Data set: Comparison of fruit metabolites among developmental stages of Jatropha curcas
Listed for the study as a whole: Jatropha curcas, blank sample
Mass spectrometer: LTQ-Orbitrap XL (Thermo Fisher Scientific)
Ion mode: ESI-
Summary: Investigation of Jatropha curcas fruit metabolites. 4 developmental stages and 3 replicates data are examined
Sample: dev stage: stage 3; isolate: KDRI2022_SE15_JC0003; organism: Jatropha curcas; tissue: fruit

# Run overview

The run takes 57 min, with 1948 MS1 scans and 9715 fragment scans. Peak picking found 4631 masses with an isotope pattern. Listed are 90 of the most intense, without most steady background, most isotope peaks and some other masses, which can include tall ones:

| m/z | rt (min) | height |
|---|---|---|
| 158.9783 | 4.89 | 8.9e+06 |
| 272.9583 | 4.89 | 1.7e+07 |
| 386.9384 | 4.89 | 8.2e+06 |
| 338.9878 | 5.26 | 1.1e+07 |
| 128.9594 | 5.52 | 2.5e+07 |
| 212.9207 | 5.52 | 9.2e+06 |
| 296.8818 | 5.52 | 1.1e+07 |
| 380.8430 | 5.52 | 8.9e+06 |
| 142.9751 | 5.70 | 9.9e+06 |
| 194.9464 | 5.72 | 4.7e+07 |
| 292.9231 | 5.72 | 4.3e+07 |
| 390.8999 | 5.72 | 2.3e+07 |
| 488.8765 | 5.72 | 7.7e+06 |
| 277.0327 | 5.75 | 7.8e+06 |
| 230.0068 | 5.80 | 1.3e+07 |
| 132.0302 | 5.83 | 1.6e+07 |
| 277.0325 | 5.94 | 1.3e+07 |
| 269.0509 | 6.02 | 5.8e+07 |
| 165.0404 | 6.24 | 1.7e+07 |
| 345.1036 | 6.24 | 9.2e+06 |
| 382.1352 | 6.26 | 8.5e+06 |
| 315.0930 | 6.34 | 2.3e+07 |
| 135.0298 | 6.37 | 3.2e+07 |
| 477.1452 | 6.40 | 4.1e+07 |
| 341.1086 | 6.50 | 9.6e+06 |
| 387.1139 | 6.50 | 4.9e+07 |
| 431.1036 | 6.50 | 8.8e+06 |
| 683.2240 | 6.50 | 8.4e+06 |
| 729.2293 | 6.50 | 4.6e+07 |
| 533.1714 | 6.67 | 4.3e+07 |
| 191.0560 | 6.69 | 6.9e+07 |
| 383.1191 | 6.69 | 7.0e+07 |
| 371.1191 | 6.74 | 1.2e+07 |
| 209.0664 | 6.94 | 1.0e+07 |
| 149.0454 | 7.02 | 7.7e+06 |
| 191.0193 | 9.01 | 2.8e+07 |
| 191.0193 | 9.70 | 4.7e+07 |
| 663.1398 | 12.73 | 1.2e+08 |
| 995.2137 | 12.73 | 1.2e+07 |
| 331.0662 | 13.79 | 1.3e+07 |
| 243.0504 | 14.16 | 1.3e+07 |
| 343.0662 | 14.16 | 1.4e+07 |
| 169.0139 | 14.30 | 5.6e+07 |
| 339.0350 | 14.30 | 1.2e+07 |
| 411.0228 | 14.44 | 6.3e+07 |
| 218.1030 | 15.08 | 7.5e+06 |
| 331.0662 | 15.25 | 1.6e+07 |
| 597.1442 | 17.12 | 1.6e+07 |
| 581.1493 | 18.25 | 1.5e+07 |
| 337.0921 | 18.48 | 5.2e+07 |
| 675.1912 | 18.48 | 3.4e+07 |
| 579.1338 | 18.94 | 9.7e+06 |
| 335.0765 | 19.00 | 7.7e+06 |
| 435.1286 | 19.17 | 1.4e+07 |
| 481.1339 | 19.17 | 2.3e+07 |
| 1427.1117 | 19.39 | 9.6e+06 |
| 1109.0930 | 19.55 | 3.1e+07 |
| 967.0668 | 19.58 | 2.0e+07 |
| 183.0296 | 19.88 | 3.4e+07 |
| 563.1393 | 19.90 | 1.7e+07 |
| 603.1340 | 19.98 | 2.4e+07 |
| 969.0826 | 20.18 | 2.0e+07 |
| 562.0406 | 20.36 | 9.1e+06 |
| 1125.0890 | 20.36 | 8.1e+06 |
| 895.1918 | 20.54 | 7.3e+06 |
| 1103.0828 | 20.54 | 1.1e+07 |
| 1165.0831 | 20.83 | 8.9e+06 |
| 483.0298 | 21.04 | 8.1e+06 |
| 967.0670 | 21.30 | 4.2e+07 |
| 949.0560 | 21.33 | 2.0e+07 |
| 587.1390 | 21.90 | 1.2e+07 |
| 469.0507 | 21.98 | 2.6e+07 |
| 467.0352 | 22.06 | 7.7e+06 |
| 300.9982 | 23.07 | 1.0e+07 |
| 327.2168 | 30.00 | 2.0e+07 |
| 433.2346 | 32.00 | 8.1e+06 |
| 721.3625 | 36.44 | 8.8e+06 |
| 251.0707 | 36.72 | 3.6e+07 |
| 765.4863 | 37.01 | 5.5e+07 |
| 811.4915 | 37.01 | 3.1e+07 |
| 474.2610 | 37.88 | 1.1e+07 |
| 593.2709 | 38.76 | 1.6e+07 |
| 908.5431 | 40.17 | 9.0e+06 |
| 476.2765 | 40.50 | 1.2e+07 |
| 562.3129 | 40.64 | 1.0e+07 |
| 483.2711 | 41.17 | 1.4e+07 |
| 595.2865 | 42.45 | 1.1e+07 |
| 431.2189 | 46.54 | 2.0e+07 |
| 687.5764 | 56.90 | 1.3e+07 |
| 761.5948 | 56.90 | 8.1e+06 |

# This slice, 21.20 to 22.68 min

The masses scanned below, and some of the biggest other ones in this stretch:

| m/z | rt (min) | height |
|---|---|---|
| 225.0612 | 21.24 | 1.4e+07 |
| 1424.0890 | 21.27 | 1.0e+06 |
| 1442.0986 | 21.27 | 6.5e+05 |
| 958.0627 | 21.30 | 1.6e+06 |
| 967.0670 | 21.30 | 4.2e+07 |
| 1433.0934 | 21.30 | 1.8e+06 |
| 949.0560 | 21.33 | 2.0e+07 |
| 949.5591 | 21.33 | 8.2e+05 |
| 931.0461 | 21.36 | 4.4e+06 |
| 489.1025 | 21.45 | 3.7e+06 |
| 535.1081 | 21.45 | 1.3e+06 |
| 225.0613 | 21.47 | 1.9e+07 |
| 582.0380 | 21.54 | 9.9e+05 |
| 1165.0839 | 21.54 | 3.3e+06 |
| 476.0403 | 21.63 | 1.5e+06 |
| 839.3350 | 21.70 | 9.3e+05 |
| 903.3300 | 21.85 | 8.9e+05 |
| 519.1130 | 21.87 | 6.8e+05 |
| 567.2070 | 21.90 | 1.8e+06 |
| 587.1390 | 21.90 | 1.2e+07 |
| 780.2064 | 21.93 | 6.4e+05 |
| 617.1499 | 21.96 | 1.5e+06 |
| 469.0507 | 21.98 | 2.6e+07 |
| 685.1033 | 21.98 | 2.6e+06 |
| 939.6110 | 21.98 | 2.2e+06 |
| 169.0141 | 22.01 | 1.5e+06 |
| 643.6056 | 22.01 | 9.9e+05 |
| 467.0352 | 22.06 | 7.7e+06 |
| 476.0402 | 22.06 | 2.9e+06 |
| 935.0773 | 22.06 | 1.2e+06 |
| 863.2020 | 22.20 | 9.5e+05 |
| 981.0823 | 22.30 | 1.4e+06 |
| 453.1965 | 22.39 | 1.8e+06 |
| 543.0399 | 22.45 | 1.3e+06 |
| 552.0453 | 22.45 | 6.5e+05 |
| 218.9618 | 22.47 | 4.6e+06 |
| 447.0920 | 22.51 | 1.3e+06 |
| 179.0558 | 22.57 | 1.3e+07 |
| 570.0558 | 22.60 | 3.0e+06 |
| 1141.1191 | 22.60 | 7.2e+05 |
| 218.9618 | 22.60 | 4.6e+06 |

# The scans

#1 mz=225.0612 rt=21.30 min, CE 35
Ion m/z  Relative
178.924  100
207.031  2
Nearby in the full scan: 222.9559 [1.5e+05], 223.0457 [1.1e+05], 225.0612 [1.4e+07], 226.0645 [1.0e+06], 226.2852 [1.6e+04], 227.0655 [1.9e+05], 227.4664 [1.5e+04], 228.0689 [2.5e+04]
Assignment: Ion formula probably C7H13O8-. This scan alone may not settle the call. Some main peaks are unassigned, so the spectrum may be mixed.

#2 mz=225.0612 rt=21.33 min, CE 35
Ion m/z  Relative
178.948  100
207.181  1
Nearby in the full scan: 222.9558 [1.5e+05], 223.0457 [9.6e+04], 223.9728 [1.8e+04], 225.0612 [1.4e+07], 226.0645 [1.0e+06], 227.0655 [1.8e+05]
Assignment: Ion formula probably C7H13O8-. This scan alone may not settle the call. Some main peaks are unassigned, so the spectrum may be mixed.

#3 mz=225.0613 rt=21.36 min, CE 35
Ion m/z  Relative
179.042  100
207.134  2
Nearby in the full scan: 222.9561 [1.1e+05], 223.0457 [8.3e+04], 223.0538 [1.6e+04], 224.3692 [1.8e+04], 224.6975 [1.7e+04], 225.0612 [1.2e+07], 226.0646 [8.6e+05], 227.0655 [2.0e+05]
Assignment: Ion formula probably C7H13O8-. This scan alone may not settle the call. Some main peaks are unassigned, so the spectrum may be mixed.

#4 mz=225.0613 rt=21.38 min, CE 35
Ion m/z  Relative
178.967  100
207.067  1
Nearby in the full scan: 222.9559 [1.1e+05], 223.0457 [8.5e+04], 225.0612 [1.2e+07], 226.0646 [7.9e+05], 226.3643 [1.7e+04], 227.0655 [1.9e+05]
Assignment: Ion formula probably C7H13O8-. This scan alone may not settle the call. Some main peaks are unassigned, so the spectrum may be mixed.

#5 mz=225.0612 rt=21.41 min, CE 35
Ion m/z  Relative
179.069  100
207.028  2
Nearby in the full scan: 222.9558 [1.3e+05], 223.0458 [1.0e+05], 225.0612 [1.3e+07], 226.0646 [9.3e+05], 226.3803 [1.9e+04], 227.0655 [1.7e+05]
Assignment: Ion formula probably C7H13O8-. This scan alone may not settle the call. Some main peaks are unassigned, so the spectrum may be mixed.

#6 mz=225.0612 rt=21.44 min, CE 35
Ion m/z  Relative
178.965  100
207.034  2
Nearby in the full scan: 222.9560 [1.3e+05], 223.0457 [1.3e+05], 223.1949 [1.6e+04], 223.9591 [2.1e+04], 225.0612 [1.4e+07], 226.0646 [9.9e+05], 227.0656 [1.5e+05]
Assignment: Ion formula probably C7H13O8-. This scan alone may not settle the call. Some main peaks are unassigned, so the spectrum may be mixed.

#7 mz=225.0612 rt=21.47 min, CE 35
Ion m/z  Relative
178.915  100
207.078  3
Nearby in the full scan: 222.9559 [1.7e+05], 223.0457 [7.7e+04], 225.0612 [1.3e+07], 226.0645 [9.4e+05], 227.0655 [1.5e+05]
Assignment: Ion formula probably C7H13O8-. This scan alone may not settle the call. Some main peaks are unassigned, so the spectrum may be mixed.

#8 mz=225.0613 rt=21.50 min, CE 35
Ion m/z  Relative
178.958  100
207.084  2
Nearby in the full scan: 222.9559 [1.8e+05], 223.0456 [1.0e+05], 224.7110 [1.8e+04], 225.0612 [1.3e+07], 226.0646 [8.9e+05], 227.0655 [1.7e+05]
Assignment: Ion formula probably C7H13O8-. This scan alone may not settle the call. Some main peaks are unassigned, so the spectrum may be mixed.

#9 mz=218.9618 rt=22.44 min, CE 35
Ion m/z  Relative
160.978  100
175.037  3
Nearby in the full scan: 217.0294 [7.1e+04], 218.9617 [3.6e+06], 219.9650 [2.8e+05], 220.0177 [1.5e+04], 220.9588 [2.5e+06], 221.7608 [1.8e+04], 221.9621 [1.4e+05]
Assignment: Ion formula probably C8H5Cl2O3-. Some main peaks are unassigned, so the spectrum may be mixed.

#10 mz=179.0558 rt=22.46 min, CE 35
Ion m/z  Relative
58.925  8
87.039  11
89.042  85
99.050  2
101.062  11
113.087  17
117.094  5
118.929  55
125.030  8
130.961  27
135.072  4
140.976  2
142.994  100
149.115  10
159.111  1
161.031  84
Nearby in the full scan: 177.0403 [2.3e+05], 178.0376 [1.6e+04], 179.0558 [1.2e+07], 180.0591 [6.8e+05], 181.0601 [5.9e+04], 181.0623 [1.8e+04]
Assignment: Ion formula probably C6H11O6-. This ion alone may not settle the call. Some main peaks are unassigned, so the spectrum may be mixed.

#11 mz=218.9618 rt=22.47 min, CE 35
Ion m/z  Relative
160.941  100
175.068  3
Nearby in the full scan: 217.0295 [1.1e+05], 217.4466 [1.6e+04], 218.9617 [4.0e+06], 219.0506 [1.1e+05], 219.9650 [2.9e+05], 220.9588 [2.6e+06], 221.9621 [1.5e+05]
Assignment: Ion formula C8H5Cl2O3-; adduct and structure open. This scan alone may not settle the call. Some main peaks are unassigned, so the spectrum may be mixed.

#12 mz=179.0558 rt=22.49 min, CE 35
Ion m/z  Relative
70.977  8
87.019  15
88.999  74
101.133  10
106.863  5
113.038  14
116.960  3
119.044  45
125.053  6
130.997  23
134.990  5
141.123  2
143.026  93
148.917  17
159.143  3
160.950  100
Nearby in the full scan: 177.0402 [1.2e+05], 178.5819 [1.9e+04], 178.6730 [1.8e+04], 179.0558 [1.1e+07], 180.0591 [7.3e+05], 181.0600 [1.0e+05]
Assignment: Ion formula probably C6H11O6-. This ion alone may not settle the call. Some main peaks are unassigned, so the spectrum may be mixed.

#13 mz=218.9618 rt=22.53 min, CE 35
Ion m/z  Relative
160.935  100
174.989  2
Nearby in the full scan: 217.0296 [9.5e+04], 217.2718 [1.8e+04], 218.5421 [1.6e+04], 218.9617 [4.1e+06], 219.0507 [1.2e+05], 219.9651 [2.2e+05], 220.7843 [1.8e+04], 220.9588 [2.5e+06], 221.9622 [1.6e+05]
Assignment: Ion formula C8H5Cl2O3-; adduct and structure open. This scan alone may not settle the call. Some main peaks are unassigned, so the spectrum may be mixed.

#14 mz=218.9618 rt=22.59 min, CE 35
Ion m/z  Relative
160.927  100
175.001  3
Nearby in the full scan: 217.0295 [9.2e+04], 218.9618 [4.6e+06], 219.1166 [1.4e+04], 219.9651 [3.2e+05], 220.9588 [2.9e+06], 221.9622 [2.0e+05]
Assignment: Ion formula probably C8H5Cl2O3-. This scan alone may not settle the call. Some main peaks are unassigned, so the spectrum may be mixed.

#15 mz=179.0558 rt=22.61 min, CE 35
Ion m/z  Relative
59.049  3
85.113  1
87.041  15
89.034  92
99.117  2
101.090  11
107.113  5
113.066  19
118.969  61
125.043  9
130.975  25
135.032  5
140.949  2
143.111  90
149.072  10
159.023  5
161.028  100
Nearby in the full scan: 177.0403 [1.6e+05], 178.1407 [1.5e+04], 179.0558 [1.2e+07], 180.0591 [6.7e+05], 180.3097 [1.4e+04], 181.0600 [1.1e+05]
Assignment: Ion formula probably C6H11O6-. This ion alone may not settle the call. Some main peaks are unassigned, so the spectrum may be mixed.

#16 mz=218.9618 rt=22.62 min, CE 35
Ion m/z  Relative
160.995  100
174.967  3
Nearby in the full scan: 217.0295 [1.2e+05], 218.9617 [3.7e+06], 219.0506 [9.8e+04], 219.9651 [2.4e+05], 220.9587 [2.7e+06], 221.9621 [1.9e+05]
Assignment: Ion formula probably C8H5Cl2O3-. This scan alone may not settle the call. Some main peaks are unassigned, so the spectrum may be mixed.

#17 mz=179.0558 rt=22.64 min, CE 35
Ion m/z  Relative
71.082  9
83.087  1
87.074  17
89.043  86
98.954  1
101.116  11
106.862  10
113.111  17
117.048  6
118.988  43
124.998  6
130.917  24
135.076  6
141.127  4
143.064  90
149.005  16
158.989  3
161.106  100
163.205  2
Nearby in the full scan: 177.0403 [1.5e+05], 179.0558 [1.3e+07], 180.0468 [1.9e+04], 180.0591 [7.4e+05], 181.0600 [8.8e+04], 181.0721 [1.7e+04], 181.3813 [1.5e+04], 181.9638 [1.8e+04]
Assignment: Ion formula probably C6H11O6-. This ion alone may not settle the call. Some main peaks are unassigned, so the spectrum may be mixed.

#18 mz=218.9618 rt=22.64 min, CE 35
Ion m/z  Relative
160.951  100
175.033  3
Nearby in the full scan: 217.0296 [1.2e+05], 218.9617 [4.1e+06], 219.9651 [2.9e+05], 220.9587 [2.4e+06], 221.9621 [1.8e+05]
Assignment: Ion formula probably C8H5Cl2O3-. Some main peaks are unassigned, so the spectrum may be mixed.

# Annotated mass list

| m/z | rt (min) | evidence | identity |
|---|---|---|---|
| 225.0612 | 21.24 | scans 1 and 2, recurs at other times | tentatively C7H13O8- (the spectrum may be mixed) (perhaps background, or a peak's tail) |
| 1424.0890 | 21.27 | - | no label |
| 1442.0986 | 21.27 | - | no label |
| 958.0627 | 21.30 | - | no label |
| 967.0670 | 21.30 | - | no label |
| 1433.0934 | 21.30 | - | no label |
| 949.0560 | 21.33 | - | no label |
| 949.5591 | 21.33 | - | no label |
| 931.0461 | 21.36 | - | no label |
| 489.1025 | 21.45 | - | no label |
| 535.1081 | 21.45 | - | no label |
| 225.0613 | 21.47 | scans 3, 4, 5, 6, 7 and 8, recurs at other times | tentatively C7H13O8- (the spectrum may be mixed) (perhaps background, or a peak's tail) |
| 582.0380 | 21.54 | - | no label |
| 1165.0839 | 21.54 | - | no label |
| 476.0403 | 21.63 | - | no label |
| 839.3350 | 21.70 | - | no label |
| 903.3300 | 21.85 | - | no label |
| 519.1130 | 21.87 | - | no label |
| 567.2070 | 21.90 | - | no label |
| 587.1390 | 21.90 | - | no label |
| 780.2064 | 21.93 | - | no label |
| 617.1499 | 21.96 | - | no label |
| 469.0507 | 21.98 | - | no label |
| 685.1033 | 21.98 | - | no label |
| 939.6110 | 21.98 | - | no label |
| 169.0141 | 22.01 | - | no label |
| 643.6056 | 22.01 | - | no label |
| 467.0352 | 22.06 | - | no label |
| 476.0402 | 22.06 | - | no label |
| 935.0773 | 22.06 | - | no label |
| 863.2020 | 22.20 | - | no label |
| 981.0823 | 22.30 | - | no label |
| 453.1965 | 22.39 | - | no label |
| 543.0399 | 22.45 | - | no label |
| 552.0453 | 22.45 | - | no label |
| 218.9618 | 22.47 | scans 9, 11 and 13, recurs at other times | tentatively C8H5Cl2O3- (the spectrum may be mixed) (perhaps background, or a peak's tail) |
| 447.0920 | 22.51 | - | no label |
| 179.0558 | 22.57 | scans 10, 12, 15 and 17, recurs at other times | tentatively C6H11O6- (the spectrum may be mixed) (perhaps background, or a peak's tail) |
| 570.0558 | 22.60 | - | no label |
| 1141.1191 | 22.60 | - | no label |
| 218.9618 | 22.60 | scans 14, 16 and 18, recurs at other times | tentatively C8H5Cl2O3- (the spectrum may be mixed) (perhaps background, or a peak's tail) |